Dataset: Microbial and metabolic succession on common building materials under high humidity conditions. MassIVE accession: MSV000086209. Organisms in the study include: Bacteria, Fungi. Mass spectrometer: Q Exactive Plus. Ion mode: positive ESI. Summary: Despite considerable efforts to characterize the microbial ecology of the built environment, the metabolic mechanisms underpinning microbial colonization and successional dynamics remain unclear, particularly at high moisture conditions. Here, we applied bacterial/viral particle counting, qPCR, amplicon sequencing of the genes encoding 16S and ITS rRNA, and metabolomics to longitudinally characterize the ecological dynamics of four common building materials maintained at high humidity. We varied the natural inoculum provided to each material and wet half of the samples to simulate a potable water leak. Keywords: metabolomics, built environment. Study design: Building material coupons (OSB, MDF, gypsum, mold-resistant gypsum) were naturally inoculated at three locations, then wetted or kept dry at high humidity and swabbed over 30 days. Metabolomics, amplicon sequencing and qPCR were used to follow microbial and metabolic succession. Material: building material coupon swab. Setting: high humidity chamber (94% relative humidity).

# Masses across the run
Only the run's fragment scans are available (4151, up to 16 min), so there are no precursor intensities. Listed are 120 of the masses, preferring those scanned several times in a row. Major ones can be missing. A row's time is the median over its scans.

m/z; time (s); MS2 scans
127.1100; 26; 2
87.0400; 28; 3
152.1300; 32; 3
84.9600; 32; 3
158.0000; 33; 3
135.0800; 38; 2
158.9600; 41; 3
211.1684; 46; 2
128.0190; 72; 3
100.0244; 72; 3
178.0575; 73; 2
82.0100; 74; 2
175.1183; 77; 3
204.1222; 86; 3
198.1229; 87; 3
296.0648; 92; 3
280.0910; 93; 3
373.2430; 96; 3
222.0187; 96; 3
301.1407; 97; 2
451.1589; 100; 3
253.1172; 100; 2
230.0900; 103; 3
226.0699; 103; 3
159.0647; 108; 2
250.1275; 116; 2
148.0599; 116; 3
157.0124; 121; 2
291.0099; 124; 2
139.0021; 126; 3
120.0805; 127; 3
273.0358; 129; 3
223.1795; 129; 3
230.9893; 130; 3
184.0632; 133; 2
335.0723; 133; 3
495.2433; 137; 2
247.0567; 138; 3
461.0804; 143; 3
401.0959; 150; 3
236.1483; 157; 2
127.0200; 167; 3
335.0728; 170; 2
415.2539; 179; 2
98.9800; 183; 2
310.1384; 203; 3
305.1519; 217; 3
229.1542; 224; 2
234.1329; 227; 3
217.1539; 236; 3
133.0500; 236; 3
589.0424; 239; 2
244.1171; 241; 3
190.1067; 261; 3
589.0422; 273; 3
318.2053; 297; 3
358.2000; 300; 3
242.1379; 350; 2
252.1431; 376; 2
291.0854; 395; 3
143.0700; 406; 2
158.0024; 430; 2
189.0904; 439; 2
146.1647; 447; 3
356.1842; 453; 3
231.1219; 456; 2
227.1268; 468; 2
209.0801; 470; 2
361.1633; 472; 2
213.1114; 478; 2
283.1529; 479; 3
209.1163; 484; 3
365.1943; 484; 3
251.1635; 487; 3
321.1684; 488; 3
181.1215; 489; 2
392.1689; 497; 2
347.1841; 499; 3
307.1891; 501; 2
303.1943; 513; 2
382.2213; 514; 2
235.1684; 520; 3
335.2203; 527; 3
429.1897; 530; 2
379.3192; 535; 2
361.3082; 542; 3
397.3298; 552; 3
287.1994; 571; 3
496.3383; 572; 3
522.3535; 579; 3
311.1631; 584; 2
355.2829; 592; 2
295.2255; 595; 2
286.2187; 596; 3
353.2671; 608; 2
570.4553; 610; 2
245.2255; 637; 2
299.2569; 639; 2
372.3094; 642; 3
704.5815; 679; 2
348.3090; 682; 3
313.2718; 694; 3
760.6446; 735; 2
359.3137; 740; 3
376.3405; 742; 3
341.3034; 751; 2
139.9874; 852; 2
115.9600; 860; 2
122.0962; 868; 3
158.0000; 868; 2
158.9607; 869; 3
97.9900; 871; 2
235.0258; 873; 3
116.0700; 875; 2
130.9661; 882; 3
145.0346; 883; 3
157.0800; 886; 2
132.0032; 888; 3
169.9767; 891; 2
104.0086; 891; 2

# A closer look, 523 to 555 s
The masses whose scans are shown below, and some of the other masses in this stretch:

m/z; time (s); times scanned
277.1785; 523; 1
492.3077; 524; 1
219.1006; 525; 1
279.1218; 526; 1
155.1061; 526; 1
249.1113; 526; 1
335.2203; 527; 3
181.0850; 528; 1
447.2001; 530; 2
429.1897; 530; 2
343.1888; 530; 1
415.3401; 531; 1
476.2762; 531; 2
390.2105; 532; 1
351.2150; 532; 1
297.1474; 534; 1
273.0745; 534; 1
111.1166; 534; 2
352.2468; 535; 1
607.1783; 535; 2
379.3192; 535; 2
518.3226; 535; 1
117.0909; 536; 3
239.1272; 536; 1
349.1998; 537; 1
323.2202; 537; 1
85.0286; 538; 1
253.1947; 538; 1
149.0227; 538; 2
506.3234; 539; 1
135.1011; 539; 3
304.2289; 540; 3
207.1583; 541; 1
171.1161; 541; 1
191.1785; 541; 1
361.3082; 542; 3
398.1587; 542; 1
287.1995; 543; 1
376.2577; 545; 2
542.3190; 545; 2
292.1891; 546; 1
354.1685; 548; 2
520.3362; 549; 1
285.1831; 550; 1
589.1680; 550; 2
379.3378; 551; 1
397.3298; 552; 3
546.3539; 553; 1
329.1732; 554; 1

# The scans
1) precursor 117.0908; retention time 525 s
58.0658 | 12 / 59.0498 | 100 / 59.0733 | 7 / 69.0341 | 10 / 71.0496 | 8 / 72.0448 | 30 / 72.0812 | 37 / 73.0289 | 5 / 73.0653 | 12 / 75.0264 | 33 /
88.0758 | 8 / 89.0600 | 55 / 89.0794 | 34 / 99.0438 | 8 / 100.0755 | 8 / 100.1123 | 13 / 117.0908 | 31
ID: Tentative composition C6H13O2+. May be an in-source fragment. (p = 0.76).
Peaks: 117.0908: C6H13O2+ (precursor) | 89.0600: C4H9O2+ loss of C2H4 | 73.0653: C4H9O+ loss of C2H4O | 73.0289: C3H5O2+ loss of C3H8 | 71.0496: C4H7O+ loss of C2H6O | 69.0341: C4H5O+ | 59.0498: C3H7O+ loss of C3H6O

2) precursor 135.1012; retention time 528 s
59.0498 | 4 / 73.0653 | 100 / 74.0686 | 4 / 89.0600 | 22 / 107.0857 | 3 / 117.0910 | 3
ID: Ion formula C6H15O3+; adduct and structure open. (p = 1.00). Likely class: Organooxygen compounds.
Peaks: 89.0600: C4H9O2+ loss of C2H6O | 73.0653: C4H9O+ loss of C2H6O2 | 59.0498: C3H7O+ loss of C3H8O2

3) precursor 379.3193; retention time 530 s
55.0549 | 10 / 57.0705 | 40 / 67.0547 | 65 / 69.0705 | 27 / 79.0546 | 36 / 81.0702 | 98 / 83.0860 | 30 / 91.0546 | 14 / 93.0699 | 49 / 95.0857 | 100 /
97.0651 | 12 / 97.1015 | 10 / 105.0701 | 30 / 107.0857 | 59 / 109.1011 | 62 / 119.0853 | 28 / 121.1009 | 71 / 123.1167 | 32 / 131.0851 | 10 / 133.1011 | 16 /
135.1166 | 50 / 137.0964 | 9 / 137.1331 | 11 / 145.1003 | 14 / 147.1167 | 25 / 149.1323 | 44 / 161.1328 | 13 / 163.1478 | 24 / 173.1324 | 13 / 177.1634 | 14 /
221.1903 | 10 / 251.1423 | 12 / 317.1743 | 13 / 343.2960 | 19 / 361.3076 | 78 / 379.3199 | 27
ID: Ion formula C24H43O3+; adduct and structure open. (p = 0.98).
Peaks: 379.3199: C24H43O3+ (precursor) | 221.1903: C15H25O+ | 177.1634: C13H21+ | 173.1324: C13H17+ | 163.1478: C12H19+ | 161.1328: C12H17+ | 149.1323: C11H17+ | 147.1167: C11H15+ | 145.1003: C11H13+ | 137.1331: C10H17+ | 137.0964: C9H13O+ | 135.1166: C10H15+ | 133.1011: C10H13+ | 131.0851: C10H11+ | 123.1167: C9H15+ | 121.1009: C9H13+ | 119.0853: C9H11+ | 109.1011: C8H13+ | 107.0857: C8H11+ | 105.0701: C8H9+ | 97.1015: C7H13+ | 97.0651: C6H9O+ | 95.0857: C7H11+ | 93.0699: C7H9+ | 91.0546: C7H7+ | 83.0860: C6H11+ | 81.0702: C6H9+ | 79.0546: C6H7+ | 69.0705: C5H9+ | 67.0547: C5H7+ | 57.0705: C4H9+ | 55.0549: C4H7+

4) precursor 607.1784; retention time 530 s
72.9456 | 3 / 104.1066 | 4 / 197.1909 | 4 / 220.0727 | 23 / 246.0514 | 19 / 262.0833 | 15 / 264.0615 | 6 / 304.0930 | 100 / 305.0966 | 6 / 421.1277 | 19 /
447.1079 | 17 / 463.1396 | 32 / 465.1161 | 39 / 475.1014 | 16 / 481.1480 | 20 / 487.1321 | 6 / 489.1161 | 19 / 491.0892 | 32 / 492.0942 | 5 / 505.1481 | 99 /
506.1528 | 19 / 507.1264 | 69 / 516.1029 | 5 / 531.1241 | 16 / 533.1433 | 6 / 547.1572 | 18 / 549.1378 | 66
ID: Ion formula C32H31O12+; adduct and structure open. (p = 0.98). Likely class: Naphthopyrans.
Peaks: 549.1378: C29H25O11+ loss of C3H6O | 547.1572: C30H27O10+ loss of C2H4O2 | 533.1433: C29H25O10+ loss of C3H6O2 | 507.1264: C27H23O10+ | 505.1481: C28H25O9+ | 489.1161: C27H21O9+ | 481.1480: C26H25O9+ | 475.1014: C26H19O9+ | 465.1161: C25H21O9+ | 463.1396: C26H23O8+ | 447.1079: C25H19O8+ | 421.1277: C24H21O7+ | 304.0930: C16H16O6+• | 262.0833: C14H14O5+• | 246.0514: C13H10O5+• | 220.0727: C12H12O4+•

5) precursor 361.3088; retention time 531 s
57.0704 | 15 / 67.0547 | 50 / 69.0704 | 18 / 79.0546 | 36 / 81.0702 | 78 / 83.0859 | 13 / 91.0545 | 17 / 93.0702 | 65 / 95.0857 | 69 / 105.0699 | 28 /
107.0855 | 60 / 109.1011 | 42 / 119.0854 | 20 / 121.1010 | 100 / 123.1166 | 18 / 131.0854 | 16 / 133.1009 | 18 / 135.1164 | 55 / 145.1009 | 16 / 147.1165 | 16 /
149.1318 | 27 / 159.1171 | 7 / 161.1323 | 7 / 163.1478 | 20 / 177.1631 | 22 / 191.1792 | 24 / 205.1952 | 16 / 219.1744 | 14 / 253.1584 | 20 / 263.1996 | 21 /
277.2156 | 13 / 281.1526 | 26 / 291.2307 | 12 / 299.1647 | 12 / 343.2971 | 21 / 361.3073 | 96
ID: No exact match. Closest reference: FA 20:3;O ([M+H-H2O]+ 305.2475), shifted by +56.0626 (+C4H8). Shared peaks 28, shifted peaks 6. That gives C24H41O2+. Likely change: C4H8 more (longer chain). The formula is firmer than the structure.
Peaks: 361.3073: C24H41O2+ (precursor) | 291.2307: C19H31O2+ loss of C5H10 | 277.2156: C18H29O2+ loss of C6H12 | 263.1996: C17H27O2+ loss of C7H14 | 205.1952: C15H25+ | 191.1792: C14H23+ | 177.1631: C13H21+ | 163.1478: C12H19+ | 161.1323: C12H17+ | 149.1318: C11H17+ | 147.1165: C11H15+ | 145.1009: C11H13+ | 135.1164: C10H15+ | 133.1009: C10H13+ | 131.0854: C10H11+ | 123.1166: C9H15+ | 121.1010: C9H13+ | 119.0854: C9H11+ | 109.1011: C8H13+ | 107.0855: C8H11+ | 105.0699: C8H9+ | 95.0857: C7H11+ | 93.0702: C7H9+ | 91.0545: C7H7+ | 83.0859: C6H11+ | 81.0702: C6H9+ | 79.0546: C6H7+ | 69.0704: C5H9+ | 67.0547: C5H7+ | 57.0704: C4H9+

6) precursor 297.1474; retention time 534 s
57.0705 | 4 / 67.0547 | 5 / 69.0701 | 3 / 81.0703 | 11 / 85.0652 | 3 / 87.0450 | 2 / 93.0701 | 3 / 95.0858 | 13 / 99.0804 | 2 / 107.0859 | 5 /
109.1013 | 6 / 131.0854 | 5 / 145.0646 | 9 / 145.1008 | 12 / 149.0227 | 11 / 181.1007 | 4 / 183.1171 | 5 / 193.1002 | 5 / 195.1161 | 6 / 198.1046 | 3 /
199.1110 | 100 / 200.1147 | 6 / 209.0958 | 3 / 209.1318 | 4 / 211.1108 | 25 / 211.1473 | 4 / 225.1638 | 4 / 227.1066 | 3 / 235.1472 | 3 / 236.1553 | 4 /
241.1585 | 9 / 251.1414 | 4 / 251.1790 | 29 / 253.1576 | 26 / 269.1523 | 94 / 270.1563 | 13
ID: Ion formula C19H21O3+; adduct and structure open. (p = 1.00).
Peaks: 269.1523: C18H21O2+ loss of CO | 253.1576: C18H21O+ loss of CO2 | 241.1585: C17H21O+ loss of C2O2 | 211.1473: C16H19+ loss of C3H2O3 | 211.1108: C15H15O+ loss of C4H6O2 | 209.1318: C16H17+ loss of C3H4O3 | 199.1110: C14H15O+ loss of C5H6O2 | 195.1161: C15H15+ | 193.1002: C15H13+ | 183.1171: C14H15+ | 181.1007: C14H13+ | 149.0227: C8H5O3+ | 145.1008: C11H13+ | 145.0646: C10H9O+ | 131.0854: C10H11+ | 109.1013: C8H13+ | 107.0859: C8H11+ | 95.0858: C7H11+ | 81.0703: C6H9+ | 67.0547: C5H7+

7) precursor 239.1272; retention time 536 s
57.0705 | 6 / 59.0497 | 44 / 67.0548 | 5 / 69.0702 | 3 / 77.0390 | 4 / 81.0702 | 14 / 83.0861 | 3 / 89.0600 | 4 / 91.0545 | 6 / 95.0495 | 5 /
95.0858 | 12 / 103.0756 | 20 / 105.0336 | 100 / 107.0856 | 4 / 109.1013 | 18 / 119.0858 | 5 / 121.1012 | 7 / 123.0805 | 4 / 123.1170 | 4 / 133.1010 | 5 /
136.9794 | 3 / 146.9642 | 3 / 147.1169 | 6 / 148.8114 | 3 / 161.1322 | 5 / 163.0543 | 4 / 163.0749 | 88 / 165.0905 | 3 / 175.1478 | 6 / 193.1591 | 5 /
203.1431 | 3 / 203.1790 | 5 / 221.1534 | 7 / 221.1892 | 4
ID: Ion C13H19O4+, likely [M+H]+ of C13H18O4; structure open. (p = 0.94).
Peaks: 163.0749: C10H11O2+ loss of C3H8O2 | 161.1322: C12H17+ loss of CH2O4 | 147.1169: C11H15+ loss of C2H4O4 | 133.1010: C10H13+ | 123.1170: C9H15+ | 121.1012: C9H13+ | 119.0858: C9H11+ | 109.1013: C8H13+ | 105.0336: C7H5O+ | 103.0756: C5H11O2+ | 95.0858: C7H11+ | 95.0495: C6H7O+ | 91.0545: C7H7+ | 81.0702: C6H9+ | 67.0548: C5H7+ | 59.0497: C3H7O+ | 57.0705: C4H9+
Candidates for C13H18O4 [M+H]+, with the chance of each: 2-[2-(2-methoxyethoxy)ethoxy]-1-phenylethanone, COCCOCCOCC(=O)c1ccccc1 0.14 | 1-(2-hydroxypropoxy)propan-2-yl benzoate, CC(O)COCC(C)OC(=O)c1ccccc1 0.09 | not listed 0.77

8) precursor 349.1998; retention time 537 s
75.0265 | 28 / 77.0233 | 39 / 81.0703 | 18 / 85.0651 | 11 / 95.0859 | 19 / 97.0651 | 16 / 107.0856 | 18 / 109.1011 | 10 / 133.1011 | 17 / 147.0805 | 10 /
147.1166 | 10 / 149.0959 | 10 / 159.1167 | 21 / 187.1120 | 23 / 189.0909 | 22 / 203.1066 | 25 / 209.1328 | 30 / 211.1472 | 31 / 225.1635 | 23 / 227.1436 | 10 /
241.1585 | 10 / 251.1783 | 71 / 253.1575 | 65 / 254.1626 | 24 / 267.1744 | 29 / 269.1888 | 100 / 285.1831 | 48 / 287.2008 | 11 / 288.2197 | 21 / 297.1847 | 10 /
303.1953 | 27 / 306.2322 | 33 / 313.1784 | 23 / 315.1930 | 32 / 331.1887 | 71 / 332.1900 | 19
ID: Ion C20H29O5+, likely [M+H]+ of C20H28O5; structure open. (p = 0.78).
Peaks: 331.1887: C20H27O4+ loss of H2O | 313.1784: C20H25O3+ loss of 2 H2O | 303.1953: C19H27O3+ loss of CH2O2 | 287.2008: C19H27O2+ loss of CH2O3 | 269.1888: C19H25O+ loss of CH4O4 | 267.1744: C19H23O+ | 253.1575: C18H21O+ | 251.1783: C19H23+ | 241.1585: C17H21O+ | 227.1436: C16H19O+ | 225.1635: C17H21+ | 211.1472: C16H19+ | 203.1066: C13H15O2+ | 189.0909: C12H13O2+ | 187.1120: C13H15O+ | 159.1167: C12H15+ | 149.0959: C10H13O+ | 147.1166: C11H15+ | 147.0805: C10H11O+ | 133.1011: C10H13+ | 109.1011: C8H13+ | 107.0856: C8H11+ | 97.0651: C6H9O+ | 95.0859: C7H11+ | 85.0651: C5H9O+ | 81.0703: C6H9+ | 77.0233: C2H5O3+

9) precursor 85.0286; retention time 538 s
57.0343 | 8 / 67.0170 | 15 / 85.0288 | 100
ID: Ion formula C4H5O2+; adduct and structure open. May be an in-source fragment. (p = 0.94).
Peaks: 85.0288: C4H5O2+ (precursor) | 67.0170: C4H3O+ loss of H2O | 57.0343: C3H5O+ loss of CO

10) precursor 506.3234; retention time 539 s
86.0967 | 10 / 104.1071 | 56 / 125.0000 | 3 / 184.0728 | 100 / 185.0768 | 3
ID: [M+H]+ of LPC 17:2, C25H48NO7P (rule-based lipid annotation).
Peaks: 184.0728: C5H15NO4P+ | 104.1071: C5H14NO+ | 86.0967: C5H12N+

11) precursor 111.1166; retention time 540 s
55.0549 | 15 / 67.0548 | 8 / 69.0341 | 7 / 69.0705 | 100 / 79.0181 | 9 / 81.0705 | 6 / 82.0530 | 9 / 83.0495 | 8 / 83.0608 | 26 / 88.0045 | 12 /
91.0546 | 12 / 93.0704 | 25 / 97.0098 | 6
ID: Ion formula C8H15+; adduct and structure open. (p = 1.00).
Peaks: 81.0705: C6H9+ loss of C2H6 | 69.0705: C5H9+ loss of C3H6 | 67.0548: C5H7+ loss of C3H8 | 55.0549: C4H7+ loss of C4H8

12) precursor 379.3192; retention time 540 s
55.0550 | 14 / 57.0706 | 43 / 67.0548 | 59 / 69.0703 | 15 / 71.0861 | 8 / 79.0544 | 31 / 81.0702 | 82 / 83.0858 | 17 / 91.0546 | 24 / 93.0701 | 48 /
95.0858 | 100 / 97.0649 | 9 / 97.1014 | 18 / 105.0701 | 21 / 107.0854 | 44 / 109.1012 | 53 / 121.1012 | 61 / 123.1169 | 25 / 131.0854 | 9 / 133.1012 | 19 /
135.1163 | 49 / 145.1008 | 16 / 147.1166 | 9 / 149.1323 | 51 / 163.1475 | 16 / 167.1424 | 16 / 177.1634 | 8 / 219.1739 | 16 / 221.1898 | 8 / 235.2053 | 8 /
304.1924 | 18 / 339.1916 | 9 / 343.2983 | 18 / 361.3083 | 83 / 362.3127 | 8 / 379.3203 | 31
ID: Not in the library, but it fragments like FA 20:2 offset by +70.0419 = +C4H6O. (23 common, 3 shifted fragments) Formula C24H42O3, [M+H]+. The formula is firmer than the structure.
Peaks: 379.3203: C24H43O3+ (precursor) | 361.3083: C24H41O2+ loss of H2O | 343.2983: C24H39O+ loss of 2 H2O | 221.1898: C15H25O+ | 219.1739: C15H23O+ | 177.1634: C13H21+ | 167.1424: C11H19O+ | 163.1475: C12H19+ | 149.1323: C11H17+ | 147.1166: C11H15+ | 135.1163: C10H15+ | 133.1012: C10H13+ | 123.1169: C9H15+ | 121.1012: C9H13+ | 109.1012: C8H13+ | 107.0854: C8H11+ | 105.0701: C8H9+ | 97.1014: C7H13+ | 97.0649: C6H9O+ | 95.0858: C7H11+ | 93.0701: C7H9+ | 91.0546: C7H7+ | 83.0858: C6H11+ | 81.0702: C6H9+ | 79.0544: C6H7+ | 67.0548: C5H7+

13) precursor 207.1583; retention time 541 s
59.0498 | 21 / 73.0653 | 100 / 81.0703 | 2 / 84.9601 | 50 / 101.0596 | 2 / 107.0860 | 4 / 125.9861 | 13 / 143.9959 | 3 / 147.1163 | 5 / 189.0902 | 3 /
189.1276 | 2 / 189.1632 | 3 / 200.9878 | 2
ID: Ion C10H23O4+, likely [M+H]+ of C10H22O4; structure open. (p = 0.89). Likely class: Organooxygen compounds. A better scan would help confirm this.
Peaks: 73.0653: C4H9O+ | 59.0498: C3H7O+
Candidates for C10H22O4 [M+H]+, with the chance of each: COCC(C)OCC(C)OCC(C)O 0.39 | 2-[2-(2-methoxypropoxy)propoxy]propan-1-ol, COC(C)COC(C)COC(C)CO 0.09 | 2-[1-(1-methoxypropan-2-yloxy)propan-2-yloxy]propan-1-ol, COCC(C)OCC(C)OC(C)CO 0.03 | 1-[1-(2-methoxypropoxy)propan-2-yloxy]propan-2-ol, COC(C)COCC(C)OCC(C)O 0.03 | not listed 0.46

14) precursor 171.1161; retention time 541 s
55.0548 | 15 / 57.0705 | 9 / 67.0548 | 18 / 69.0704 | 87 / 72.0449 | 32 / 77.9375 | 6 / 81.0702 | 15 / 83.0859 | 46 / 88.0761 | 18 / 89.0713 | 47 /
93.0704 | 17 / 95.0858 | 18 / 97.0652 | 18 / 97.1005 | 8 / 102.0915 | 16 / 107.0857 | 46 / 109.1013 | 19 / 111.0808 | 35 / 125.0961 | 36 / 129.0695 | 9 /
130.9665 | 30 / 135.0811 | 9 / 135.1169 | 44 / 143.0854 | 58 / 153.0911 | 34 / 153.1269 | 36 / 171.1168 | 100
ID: Tentative composition C13H15+. May be an in-source fragment.

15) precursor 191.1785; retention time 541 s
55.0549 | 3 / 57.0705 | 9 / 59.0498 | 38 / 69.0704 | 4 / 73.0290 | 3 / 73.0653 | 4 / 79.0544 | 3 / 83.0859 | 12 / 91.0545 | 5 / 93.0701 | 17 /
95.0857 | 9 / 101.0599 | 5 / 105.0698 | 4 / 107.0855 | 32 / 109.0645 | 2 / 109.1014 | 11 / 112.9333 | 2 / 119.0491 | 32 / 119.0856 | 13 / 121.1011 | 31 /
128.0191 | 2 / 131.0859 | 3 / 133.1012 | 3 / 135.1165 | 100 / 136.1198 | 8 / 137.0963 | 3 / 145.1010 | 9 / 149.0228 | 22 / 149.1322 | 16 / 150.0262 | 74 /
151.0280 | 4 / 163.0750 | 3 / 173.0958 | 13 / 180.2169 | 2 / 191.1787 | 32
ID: Tentative composition C14H23+. A better scan would help confirm this. (p = 0.78).
Peaks: 191.1787: C14H23+ (precursor) | 149.1322: C11H17+ loss of C3H6 | 135.1165: C10H15+ loss of C4H8 | 121.1011: C9H13+ loss of C5H10 | 119.0856: C9H11+ loss of C5H12 | 109.1014: C8H13+ loss of C6H10 | 107.0855: C8H11+ loss of C6H12 | 105.0698: C8H9+ loss of C6H14 | 95.0857: C7H11+ loss of C7H12 | 93.0701: C7H9+ loss of C7H14 | 91.0545: C7H7+ | 83.0859: C6H11+ | 69.0704: C5H9+ | 57.0705: C4H9+

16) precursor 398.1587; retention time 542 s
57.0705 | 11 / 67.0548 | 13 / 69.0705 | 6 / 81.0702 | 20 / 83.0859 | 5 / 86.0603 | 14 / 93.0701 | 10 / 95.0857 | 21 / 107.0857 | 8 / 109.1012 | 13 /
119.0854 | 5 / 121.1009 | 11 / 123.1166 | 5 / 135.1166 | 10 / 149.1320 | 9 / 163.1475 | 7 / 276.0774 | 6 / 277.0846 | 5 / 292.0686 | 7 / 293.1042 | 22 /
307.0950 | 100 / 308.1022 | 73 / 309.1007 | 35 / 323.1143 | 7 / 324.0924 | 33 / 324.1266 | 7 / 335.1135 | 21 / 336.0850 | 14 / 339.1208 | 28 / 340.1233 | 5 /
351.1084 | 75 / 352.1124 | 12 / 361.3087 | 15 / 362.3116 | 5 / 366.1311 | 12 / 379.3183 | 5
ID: Ion C22H24NO6+, likely [M+H]+ of C22H23NO6; structure open. (p = 0.92).
Peaks: 351.1084: C20H17NO5+• | 336.0850: C19H14NO5+ | 335.1135: C20H17NO4+• | 309.1007: C18H15NO4+• | 307.0950: C19H15O4+ loss of C3H9NO2 | 293.1042: C18H15NO3+• | 277.0846: C18H13O3+ | 163.1475: C12H19+ | 149.1320: C11H17+ | 135.1166: C10H15+ | 123.1166: C9H15+ | 121.1009: C9H13+ | 119.0854: C9H11+ | 109.1012: C8H13+ | 107.0857: C8H11+ | 95.0857: C7H11+ | 93.0701: C7H9+ | 86.0603: C4H8NO+ | 83.0859: C6H11+ | 81.0702: C6H9+ | 69.0705: C5H9+ | 67.0548: C5H7+ | 57.0705: C4H9+

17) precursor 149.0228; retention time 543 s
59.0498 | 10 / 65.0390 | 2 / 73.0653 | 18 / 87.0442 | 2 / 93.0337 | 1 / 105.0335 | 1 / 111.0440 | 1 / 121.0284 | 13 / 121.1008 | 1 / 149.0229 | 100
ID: Ion formula C8H5O3+; adduct and structure open.

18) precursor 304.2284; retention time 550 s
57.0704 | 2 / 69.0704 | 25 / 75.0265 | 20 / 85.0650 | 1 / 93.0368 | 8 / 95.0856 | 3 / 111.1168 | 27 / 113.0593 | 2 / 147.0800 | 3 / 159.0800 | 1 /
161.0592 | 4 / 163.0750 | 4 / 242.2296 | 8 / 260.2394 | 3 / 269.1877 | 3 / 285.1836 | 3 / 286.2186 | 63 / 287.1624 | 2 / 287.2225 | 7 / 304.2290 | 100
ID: Mass differences fit H2O to 286.2186. Low-mass fragments fit 111.1168 C8H15+, 69.0704 C5H9+. Ranked ion formulas (unconfirmed): C16H34NO2S+, score 0.14. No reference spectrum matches.

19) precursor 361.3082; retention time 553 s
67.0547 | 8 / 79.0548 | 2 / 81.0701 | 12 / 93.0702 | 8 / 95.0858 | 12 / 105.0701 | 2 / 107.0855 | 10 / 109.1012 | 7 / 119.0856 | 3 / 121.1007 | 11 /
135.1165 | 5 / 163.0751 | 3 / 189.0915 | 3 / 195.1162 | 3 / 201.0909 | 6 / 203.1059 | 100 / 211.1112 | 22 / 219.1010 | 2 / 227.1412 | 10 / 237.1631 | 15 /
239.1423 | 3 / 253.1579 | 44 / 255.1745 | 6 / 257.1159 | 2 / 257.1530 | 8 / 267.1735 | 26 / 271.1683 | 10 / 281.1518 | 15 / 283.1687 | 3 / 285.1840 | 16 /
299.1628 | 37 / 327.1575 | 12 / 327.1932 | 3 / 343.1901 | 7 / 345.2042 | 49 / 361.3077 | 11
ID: Tentative composition C24H41O2+. A better scan would help confirm this. Some main peaks are unassigned, so the spectrum may be mixed.

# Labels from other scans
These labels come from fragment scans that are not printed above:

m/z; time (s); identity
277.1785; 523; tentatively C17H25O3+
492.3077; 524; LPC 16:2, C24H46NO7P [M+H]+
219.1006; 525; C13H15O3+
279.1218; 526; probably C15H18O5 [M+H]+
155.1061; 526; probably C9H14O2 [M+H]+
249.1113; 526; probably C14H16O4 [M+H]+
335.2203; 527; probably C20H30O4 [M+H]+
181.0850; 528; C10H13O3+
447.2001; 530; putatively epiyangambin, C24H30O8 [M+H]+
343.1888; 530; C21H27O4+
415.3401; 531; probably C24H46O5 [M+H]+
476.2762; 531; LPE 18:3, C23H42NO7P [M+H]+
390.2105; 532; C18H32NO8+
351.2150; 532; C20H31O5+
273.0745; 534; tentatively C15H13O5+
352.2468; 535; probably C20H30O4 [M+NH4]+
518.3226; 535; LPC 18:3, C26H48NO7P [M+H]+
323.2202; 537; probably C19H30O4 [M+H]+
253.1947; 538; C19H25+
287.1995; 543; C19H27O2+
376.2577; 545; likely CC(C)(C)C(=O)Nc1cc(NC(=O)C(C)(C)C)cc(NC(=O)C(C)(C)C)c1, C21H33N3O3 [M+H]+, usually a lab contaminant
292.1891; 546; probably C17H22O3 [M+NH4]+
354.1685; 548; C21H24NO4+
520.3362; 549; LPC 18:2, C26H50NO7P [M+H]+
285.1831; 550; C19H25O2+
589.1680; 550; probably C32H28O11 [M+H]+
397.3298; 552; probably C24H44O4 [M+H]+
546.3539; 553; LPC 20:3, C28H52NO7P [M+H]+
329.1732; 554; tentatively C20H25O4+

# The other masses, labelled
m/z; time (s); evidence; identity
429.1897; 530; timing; probably [M+H-H2O]+ of the molecule that gives 447.2001 (putatively epiyangambin)
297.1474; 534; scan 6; C19H21O3+
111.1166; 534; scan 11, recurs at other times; C8H15+ (perhaps background, or a peak's tail)
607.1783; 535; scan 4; C32H31O12+
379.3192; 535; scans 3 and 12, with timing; probably [M+H-2H2O]+ of the molecule that gives 415.3401 (C24H46O5)
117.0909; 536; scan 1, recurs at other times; tentatively C6H13O2+ (perhaps background, or a peak's tail)
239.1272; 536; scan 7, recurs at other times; probably C13H18O4 [M+H]+ (perhaps background, or a peak's tail)
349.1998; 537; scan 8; probably C20H28O5 [M+H]+
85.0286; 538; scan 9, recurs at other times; probably C4H5O2+ (perhaps background, or a peak's tail)
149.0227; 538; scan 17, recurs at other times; probably C8H5O3+ (perhaps background, or a peak's tail)
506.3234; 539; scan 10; LPC 17:2, C25H48NO7P [M+H]+
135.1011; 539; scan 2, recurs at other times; C6H15O3+ (perhaps background, or a peak's tail)
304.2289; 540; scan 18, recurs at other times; unknown (perhaps background, or a peak's tail)
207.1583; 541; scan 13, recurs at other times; probably C10H22O4 [M+H]+ (perhaps background, or a peak's tail)
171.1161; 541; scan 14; tentatively C13H15+
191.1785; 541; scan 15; tentatively C14H23+
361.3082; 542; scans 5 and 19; C24H41O2+
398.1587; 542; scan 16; probably C22H23NO6 [M+H]+
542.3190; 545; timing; probably [M+Na]+ of the molecule that gives 520.3362 (LPC 18:2)
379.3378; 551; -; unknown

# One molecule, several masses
- At 530 s, 2 masses probably come from one molecule, putatively epiyangambin (C24H30O8): 447.2001 [M+H]+ and 429.1897 [M+H-H2O]+.
- At 531 s, 2 masses probably come from one molecule, C24H46O5: 415.3401 [M+H]+ and 379.3192 [M+H-2H2O]+.
- At 549 s, 2 masses probably come from one molecule, LPC 18:2 (C26H50NO7P): 520.3362 [M+H]+ and 542.3190 [M+Na]+.